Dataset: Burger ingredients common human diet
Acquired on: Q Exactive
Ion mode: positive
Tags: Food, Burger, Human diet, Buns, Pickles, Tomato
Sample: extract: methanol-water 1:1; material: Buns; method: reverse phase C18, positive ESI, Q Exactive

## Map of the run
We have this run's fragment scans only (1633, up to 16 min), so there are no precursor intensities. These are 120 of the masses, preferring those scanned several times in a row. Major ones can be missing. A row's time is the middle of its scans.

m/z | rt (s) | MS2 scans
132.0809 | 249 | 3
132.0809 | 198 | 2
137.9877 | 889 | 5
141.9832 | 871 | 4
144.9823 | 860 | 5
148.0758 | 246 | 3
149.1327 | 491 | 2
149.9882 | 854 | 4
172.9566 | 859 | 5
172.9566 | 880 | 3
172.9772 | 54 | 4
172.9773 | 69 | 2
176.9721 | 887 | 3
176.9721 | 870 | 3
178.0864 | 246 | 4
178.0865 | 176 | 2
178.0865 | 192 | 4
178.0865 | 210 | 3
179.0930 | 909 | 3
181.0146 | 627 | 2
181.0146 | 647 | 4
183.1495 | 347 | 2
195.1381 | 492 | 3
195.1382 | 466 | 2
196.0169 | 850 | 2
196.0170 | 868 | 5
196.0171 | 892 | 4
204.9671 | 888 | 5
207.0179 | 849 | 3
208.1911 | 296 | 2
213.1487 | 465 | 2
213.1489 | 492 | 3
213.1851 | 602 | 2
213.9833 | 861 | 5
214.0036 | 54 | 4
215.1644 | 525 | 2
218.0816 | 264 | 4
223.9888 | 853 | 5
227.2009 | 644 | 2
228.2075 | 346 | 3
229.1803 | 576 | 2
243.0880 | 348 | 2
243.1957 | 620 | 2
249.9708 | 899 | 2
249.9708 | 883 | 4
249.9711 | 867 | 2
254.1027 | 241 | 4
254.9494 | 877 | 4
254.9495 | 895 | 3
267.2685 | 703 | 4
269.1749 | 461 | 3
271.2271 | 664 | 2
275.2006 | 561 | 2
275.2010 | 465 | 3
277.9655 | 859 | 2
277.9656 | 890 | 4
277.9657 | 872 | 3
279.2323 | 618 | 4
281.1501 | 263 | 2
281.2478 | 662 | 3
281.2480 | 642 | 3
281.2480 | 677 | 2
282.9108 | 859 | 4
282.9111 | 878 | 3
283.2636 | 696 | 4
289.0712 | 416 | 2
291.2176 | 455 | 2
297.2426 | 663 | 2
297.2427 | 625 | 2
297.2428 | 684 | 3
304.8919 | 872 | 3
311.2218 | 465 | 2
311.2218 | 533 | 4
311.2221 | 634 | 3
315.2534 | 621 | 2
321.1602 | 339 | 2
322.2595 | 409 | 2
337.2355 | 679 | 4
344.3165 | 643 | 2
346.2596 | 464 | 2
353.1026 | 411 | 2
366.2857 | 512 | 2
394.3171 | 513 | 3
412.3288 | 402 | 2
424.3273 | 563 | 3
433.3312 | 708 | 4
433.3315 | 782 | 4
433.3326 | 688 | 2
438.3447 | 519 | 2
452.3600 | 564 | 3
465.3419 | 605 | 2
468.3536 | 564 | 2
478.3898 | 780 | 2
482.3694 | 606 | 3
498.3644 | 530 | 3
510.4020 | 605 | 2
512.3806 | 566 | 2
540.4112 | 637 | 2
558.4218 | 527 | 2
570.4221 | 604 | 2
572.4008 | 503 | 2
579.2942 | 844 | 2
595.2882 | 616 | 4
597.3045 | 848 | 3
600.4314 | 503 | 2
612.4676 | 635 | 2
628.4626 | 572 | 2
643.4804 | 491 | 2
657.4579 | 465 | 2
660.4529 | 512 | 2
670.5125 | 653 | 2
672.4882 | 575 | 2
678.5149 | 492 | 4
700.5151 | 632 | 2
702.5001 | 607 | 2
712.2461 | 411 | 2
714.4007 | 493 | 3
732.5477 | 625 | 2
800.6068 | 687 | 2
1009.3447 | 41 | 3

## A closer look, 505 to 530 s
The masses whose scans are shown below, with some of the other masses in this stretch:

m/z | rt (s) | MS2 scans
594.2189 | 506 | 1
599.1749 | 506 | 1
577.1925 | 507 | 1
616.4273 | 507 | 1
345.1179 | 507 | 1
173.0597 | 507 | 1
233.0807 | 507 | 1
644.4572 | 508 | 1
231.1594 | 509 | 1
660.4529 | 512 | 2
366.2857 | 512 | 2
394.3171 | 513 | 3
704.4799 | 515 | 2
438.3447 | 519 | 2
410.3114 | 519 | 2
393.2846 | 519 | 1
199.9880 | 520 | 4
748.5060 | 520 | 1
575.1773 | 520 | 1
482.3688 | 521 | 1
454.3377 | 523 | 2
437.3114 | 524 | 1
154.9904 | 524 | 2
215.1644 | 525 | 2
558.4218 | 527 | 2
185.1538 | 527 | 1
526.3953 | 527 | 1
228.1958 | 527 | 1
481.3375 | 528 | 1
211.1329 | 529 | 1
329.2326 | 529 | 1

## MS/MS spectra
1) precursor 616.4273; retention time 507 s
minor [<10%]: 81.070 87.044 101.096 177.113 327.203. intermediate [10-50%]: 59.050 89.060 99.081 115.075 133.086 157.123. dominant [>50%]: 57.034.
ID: Ion formula probably C29H62NO12+. The call may need more than this one scan.
Peak formulas, by exact mass:
  157.123 = C9H17O2+
  133.086 = C6H13O3+
  115.075 = C6H11O2+
  101.096 = C6H13O+
  99.081 = C6H11O+
  89.060 = C4H9O2+
  87.044 = C4H7O2+
  81.070 = C6H9+
  59.050 = C3H7O+
  57.034 = C3H5O+

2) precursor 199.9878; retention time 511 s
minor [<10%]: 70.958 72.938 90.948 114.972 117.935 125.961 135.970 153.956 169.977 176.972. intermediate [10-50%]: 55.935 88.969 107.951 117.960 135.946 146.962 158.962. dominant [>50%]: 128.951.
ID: Reads as inorganic or metal-containing ion.

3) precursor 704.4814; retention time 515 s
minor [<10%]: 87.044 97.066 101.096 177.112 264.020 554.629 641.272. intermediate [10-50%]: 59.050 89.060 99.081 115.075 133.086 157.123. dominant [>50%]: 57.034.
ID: Fragments with one fitting formula: 157.123 C9H17O2+, 133.086 C6H13O3+, 115.075 C6H11O2+, 101.096 C6H13O+, 99.081 C6H11O+, 89.060 C4H9O2+, 87.044 C4H7O2+, 59.050 C3H7O+, 57.034 C3H5O+. Formula candidates: C33H70NO14+ 0.13. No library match.

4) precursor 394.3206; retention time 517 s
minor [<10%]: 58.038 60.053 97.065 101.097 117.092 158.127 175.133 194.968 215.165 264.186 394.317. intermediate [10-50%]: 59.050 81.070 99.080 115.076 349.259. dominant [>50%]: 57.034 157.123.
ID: Fragments with one fitting formula: 157.123 C9H17O2+, 117.092 C6H13O2+, 115.076 C6H11O2+, 101.097 C6H13O+, 99.080 C6H11O+, 81.070 C6H9+, 59.050 C3H7O+, 57.034 C3H5O+. Formula: undetermined. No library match.

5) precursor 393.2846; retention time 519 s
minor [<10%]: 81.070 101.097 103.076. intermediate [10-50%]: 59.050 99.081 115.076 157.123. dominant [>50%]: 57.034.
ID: Ion formula probably C20H41O7+.
Structure candidates for C20H40O7 [M+H]+, most likely first:
  C=COCC(C)OCC(C)OCC(C)OCC(C)OCC(C)OCC(C)O (7%)
  C=COC(C)COC(C)COC(C)COC(C)COC(C)COC(C)CO (6%)
  none of these (87%)
Peak formulas, by exact mass:
  157.123 = C9H17O2+
  115.076 = C6H11O2+
  99.081 = C6H11O+
  81.070 = C6H9+
  59.050 = C3H7O+
  57.034 = C3H5O+

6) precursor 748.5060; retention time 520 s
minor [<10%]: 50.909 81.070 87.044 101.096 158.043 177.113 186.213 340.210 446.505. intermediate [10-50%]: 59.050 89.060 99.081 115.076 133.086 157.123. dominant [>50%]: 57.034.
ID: Ion formula probably C35H74NO15+. The call may need more than this one scan.
Structure candidates for C35H70O15 [M+NH4]+, most likely first:
  CCCCCCCCC(=O)OCCOCCOCCOCCOCCOCCOCCOCCOCCOCCOCCOCCOCCO (33%)
  none of these (67%)
Peak formulas, by exact mass:
  177.113 = C8H17O4+
  157.123 = C9H17O2+
  133.086 = C6H13O3+
  115.076 = C6H11O2+
  101.096 = C6H13O+
  99.081 = C6H11O+
  89.060 = C4H9O2+
  87.044 = C4H7O2+
  81.070 = C6H9+
  59.050 = C3H7O+
  57.034 = C3H5O+

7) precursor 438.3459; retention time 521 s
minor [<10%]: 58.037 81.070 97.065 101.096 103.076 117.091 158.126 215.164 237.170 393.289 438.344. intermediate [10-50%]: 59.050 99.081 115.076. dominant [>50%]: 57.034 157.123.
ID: Fragments with one fitting formula: 157.123 C9H17O2+, 115.076 C6H11O2+, 99.081 C6H11O+, 81.070 C6H9+, 59.050 C3H7O+, 57.034 C3H5O+. Formula: undetermined. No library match.

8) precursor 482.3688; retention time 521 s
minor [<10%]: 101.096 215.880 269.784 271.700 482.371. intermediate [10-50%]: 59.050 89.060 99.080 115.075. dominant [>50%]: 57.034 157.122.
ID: C24H52NO8+; most likely C24H48O8 as [M+NH4]+. No structure assigned.
Structure candidates for C24H48O8 [M+NH4]+, most likely first:
  C=CCOCC(C)OCC(C)OCC(C)OCC(C)OCC(C)OCC(C)OCC(C)O (in silico) (22%)
  none of these (78%)
Peak formulas, by exact mass:
  482.371 = C24H52NO8+ precursor
  157.122 = C9H17O2+
  115.075 = C6H11O2+
  101.096 = C6H13O+
  99.080 = C6H11O+
  89.060 = C4H9O2+
  59.050 = C3H7O+
  57.034 = C3H5O+

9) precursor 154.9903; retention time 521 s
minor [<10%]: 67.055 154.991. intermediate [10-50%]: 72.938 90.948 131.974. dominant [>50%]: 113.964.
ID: Reads as inorganic or metal-containing ion.

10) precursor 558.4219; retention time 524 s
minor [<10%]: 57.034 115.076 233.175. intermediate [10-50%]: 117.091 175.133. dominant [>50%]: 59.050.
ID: PPG (9), CC(O)COC(C)COC(C)COC(C)COC(C)COC(C)COC(C)COC(C)COC(C)CO; C27H56O10, [M+NH4]+. No standard was run. Class: Organooxygen compounds.
Structure candidates for C27H56O10 [M+NH4]+, most likely first:
  PPG (9), CC(O)COC(C)COC(C)COC(C)COC(C)COC(C)COC(C)COC(C)COC(C)CO (97%)
  none of these (3%)
Peak formulas, by exact mass:
  233.175 = C12H25O4+
  175.133 = C9H19O3+
  117.091 = C6H13O2+
  59.050 = C3H7O+
  57.034 = C3H5O+

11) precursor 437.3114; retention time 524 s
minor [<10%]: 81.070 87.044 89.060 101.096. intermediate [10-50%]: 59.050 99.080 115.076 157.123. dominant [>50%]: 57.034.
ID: C22H45O8+; most likely C22H44O8 as [M+H]+. No structure assigned. Class: Organooxygen compounds.
Structure candidates for C22H44O8 [M+H]+, most likely first:
  C=CCOCC(C)OCC(C)OCC(C)OCC(C)OCC(C)OCC(O)COC (in silico) (17%)
  none of these (83%)
Peak formulas, by exact mass:
  157.123 = C9H17O2+
  115.076 = C6H11O2+
  101.096 = C6H13O+
  99.080 = C6H11O+
  89.060 = C4H9O2+
  81.070 = C6H9+
  59.050 = C3H7O+
  57.034 = C3H5O+

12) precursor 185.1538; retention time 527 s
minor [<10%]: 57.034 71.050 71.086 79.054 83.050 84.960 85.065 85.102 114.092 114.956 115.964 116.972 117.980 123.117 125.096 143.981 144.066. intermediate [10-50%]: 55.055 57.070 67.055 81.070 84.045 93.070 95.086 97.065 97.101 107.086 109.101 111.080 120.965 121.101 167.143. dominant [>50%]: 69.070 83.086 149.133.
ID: Likely delta-Undecalactone, CCCCCCC1CCCC(=O)O1 or a close isomer (C11H20O2, [M+H]+).
Structure candidates, most likely first:
  delta-Undecalactone, CCCCCCC1CCCC(=O)O1 as [M+H]+ (22%)
  11-hydroxyundecanoic acid, O=C(O)CCCCCCCCCCO as [M+H-H2O]+ (6%)
  CCCCCCC1(C)CCC(=O)O1 as [M+H]+ (4%)
  none of these (68%)
Peak formulas, by exact mass:
  167.143 = C11H19O+ (loss of H2O)
  149.133 = C11H17+ (loss of 2 H2O)
  125.096 = C8H13O+ (loss of C3H8O)
  123.117 = C9H15+ (loss of C2H6O2)
  121.101 = C9H13+
  111.080 = C7H11O+ (loss of C4H10O)
  109.101 = C8H13+ (loss of C3H8O2)
  107.086 = C8H11+
  97.101 = C7H13+ (loss of C4H8O2)
  97.065 = C6H9O+ (loss of C5H12O)
  95.086 = C7H11+ (loss of C4H10O2)
  93.070 = C7H9+
  85.065 = C5H9O+
  83.086 = C6H11+
  83.050 = C5H7O+
  81.070 = C6H9+
  79.054 = C6H7+
  71.086 = C5H11+
  71.050 = C4H7O+
  69.070 = C5H9+
  67.055 = C5H7+
  57.070 = C4H9+
  57.034 = C3H5O+
  55.055 = C4H7+

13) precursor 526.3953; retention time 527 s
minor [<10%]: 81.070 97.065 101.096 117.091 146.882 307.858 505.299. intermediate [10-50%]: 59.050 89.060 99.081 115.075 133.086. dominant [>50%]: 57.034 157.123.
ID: C26H56NO9+; most likely C26H52O9 as [M+NH4]+. No structure assigned.
Peak formulas, by exact mass:
  157.123 = C9H17O2+
  133.086 = C6H13O3+
  117.091 = C6H13O2+
  115.075 = C6H11O2+
  101.096 = C6H13O+
  99.081 = C6H11O+
  97.065 = C6H9O+
  89.060 = C4H9O2+
  81.070 = C6H9+
  59.050 = C3H7O+
  57.034 = C3H5O+

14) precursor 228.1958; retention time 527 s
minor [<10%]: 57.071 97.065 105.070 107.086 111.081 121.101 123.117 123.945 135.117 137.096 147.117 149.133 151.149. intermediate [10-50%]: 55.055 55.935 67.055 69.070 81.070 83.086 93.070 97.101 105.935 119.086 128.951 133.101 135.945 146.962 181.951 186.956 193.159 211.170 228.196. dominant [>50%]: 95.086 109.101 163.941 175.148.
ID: Composition C13H26NO2+; not identified further.
Peak formulas, by exact mass:
  228.196 = C13H26NO2+ precursor
  211.170 = C13H23O2+ (loss of NH3)
  193.159 = C13H21O+ (loss of H2O + NH3)
  175.148 = C13H19+ (loss of 2 H2O + NH3)
  151.149 = C11H19+ (loss of C2H7NO2)
  149.133 = C11H17+
  147.117 = C11H15+
  135.117 = C10H15+
  133.101 = C10H13+
  123.117 = C9H15+
  121.101 = C9H13+
  119.086 = C9H11+
  111.081 = C7H11O+
  109.101 = C8H13+
  107.086 = C8H11+
  105.070 = C8H9+
  97.101 = C7H13+
  97.065 = C6H9O+
  95.086 = C7H11+
  93.070 = C7H9+
  83.086 = C6H11+
  81.070 = C6H9+
  69.070 = C5H9+
  67.055 = C5H7+
  57.071 = C4H9+
  55.055 = C4H7+

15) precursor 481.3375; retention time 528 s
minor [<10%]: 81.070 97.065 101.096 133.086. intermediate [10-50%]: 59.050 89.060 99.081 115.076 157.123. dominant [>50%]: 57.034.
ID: Ion formula probably C24H49O9+.
Peak formulas, by exact mass:
  157.123 = C9H17O2+
  133.086 = C6H13O3+
  115.076 = C6H11O2+
  99.081 = C6H11O+
  89.060 = C4H9O2+
  81.070 = C6H9+
  59.050 = C3H7O+
  57.034 = C3H5O+

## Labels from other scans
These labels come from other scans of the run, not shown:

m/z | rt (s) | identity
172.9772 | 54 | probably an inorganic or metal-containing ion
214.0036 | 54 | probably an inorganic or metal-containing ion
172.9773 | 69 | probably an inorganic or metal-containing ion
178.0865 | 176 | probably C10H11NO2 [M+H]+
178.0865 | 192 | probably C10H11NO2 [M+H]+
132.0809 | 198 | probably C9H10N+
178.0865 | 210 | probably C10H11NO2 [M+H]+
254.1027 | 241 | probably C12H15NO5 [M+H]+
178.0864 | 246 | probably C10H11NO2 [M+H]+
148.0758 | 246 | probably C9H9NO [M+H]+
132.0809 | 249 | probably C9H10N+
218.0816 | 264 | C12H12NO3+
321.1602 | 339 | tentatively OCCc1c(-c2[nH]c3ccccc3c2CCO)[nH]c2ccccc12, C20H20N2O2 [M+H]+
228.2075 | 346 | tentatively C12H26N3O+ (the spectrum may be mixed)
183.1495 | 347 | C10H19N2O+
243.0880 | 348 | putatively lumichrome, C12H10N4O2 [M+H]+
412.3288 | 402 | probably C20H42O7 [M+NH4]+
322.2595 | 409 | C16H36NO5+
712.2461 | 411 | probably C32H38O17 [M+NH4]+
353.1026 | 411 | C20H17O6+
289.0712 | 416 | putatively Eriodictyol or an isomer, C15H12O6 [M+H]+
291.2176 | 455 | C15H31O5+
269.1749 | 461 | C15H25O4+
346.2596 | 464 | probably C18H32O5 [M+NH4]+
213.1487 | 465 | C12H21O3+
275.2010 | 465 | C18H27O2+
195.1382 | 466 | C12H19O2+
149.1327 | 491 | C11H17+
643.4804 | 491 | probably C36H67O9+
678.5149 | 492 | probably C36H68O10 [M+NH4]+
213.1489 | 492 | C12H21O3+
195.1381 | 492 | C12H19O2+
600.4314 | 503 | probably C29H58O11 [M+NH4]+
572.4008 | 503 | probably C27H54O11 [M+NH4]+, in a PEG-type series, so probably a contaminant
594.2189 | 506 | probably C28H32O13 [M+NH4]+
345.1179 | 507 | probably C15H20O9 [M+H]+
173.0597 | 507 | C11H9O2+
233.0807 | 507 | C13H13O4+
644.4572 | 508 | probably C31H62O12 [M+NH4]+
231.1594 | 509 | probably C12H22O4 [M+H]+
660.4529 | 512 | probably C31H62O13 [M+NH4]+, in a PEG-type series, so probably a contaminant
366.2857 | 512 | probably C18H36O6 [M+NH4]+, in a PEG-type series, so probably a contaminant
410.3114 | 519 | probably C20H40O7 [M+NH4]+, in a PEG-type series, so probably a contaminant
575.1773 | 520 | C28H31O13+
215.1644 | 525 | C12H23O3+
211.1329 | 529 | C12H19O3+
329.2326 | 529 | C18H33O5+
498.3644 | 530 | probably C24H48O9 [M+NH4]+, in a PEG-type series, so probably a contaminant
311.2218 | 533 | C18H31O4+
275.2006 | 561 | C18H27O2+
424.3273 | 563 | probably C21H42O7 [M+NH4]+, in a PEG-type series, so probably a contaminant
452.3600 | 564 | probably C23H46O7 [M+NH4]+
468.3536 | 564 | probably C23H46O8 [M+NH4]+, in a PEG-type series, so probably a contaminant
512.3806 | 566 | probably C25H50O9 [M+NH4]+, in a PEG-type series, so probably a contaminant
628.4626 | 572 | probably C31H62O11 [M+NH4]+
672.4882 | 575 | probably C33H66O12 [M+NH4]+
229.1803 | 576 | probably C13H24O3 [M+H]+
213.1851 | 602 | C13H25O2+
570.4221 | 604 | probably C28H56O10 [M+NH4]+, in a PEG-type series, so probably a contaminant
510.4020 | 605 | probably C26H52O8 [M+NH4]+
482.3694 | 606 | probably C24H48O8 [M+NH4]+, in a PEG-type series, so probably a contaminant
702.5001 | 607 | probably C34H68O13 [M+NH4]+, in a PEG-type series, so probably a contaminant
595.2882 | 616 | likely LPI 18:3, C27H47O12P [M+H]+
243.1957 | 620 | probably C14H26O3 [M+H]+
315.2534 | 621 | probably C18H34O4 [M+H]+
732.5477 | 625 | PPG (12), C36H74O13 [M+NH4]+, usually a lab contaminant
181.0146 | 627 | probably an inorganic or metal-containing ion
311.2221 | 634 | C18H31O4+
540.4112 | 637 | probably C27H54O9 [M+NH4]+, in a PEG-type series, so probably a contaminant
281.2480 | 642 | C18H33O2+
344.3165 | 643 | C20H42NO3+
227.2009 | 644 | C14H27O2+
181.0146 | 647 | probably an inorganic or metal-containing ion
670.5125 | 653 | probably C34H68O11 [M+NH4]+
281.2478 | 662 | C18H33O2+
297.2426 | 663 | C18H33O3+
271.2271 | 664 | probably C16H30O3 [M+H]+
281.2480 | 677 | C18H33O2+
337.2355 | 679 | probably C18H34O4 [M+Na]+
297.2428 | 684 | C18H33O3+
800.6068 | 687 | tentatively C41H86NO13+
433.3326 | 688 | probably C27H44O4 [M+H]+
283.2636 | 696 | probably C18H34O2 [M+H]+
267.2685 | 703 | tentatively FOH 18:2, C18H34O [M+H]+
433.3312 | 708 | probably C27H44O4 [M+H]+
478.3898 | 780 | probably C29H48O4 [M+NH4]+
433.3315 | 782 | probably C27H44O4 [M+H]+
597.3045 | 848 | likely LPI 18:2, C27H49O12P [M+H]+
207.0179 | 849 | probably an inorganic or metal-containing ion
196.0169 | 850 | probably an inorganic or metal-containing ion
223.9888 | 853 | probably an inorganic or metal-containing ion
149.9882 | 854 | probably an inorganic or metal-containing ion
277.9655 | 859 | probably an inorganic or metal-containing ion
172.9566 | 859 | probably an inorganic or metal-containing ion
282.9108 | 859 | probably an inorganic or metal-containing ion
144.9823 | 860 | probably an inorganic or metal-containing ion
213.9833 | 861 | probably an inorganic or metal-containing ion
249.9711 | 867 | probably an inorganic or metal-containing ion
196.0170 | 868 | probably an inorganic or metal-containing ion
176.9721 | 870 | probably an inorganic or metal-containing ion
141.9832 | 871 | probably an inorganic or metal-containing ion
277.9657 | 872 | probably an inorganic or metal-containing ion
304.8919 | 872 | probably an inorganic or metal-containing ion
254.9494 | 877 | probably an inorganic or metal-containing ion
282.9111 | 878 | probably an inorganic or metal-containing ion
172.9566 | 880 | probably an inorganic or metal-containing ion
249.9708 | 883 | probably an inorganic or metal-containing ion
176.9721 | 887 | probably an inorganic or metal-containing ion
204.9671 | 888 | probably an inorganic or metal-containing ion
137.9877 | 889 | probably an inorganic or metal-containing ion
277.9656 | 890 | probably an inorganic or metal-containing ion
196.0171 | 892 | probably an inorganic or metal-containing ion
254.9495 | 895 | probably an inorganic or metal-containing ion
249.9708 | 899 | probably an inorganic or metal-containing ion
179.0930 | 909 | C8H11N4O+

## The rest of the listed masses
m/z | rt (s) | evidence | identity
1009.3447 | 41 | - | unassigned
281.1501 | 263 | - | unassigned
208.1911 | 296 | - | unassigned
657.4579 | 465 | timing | probably [2M+H]+ of the molecule that gives 346.2596 (C18H32O5)
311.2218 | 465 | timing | probably [M+H-H2O]+ of the molecule that gives 346.2596 (C18H32O5)
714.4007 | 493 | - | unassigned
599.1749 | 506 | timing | probably [M+Na]+ of the molecule that gives 594.2189 (C28H32O13)
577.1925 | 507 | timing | probably [M+H]+ of the molecule that gives 594.2189 (C28H32O13)
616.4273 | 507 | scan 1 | tentatively C29H62NO12+, in a PEG-type series, so probably a contaminant
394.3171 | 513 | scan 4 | unassigned
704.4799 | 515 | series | likely an ethoxylated polymer, one of a series with steps of C2H4O
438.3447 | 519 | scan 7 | unassigned
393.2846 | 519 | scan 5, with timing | probably [M+H]+ of the molecule that gives 410.3114 (C20H40O7), in a PEG-type series, so probably a contaminant
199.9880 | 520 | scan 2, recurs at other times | probably an inorganic or metal-containing ion (perhaps background, or a peak's tail)
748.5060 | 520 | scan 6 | tentatively C35H74NO15+, in a PEG-type series, so probably a contaminant
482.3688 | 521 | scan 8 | probably C24H48O8 [M+NH4]+, in a PEG-type series, so probably a contaminant
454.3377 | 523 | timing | probably [M+NH4]+ of the molecule that gives 437.3114 (C22H44O8), in a PEG-type series, so probably a contaminant
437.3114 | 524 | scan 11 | probably C22H44O8 [M+H]+, in a PEG-type series, so probably a contaminant
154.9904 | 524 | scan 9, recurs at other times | probably an inorganic or metal-containing ion (perhaps background, or a peak's tail)
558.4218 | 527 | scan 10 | PPG (9), C27H56O10 [M+NH4]+, usually a lab contaminant
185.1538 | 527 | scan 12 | likely delta-Undecalactone or an isomer, C11H20O2 [M+H]+
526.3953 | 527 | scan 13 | probably C26H52O9 [M+NH4]+, in a PEG-type series, so probably a contaminant
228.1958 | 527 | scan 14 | C13H26NO2+
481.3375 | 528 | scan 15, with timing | probably [M+H]+ of the molecule that gives 498.3644 (C24H48O9), in a PEG-type series, so probably a contaminant
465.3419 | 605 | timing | probably [M+H]+ of the molecule that gives 482.3694 (C24H48O8), in a PEG-type series, so probably a contaminant
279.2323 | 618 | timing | probably [M+H-2H2O]+ of the molecule that gives 315.2534 (C18H34O4)
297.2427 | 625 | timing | probably [M+H-H2O]+ of the molecule that gives 315.2534 (C18H34O4)
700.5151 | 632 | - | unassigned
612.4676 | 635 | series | likely an ethoxylated polymer, one of a series with steps of C2H4O
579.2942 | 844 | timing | probably [M+H-H2O]+ of the molecule that gives 597.3045 (likely LPI 18:2)

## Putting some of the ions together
- At 464 s, 3 masses probably come from one molecule, C18H32O5: 346.2596 [M+NH4]+, 311.2218 [M+H-H2O]+ and 657.4579 [2M+H]+.
- At 506 s, 3 masses probably come from one molecule, C28H32O13: 594.2189 [M+NH4]+, 577.1925 [M+H]+ and 599.1749 [M+Na]+.
- At 519 s, 2 masses probably come from one molecule, C20H40O7, in a PEG-type series, so probably a contaminant: 410.3114 [M+NH4]+ and 393.2846 [M+H]+.
- At 524 s, 2 masses probably come from one molecule, C22H44O8, in a PEG-type series, so probably a contaminant: 437.3114 [M+H]+ and 454.3377 [M+NH4]+.
- At 530 s, 2 masses probably come from one molecule, C24H48O9, in a PEG-type series, so probably a contaminant: 498.3644 [M+NH4]+ and 481.3375 [M+H]+.
- At 606 s, 2 masses probably come from one molecule, C24H48O8, in a PEG-type series, so probably a contaminant: 482.3694 [M+NH4]+ and 465.3419 [M+H]+.
- At 621 s, 3 masses probably come from one molecule, C18H34O4: 315.2534 [M+H]+, 297.2427 [M+H-H2O]+ and 279.2323 [M+H-2H2O]+.
- At 848 s, 2 masses probably come from one molecule, likely LPI 18:2 (C27H49O12P): 597.3045 [M+H]+ and 579.2942 [M+H-H2O]+.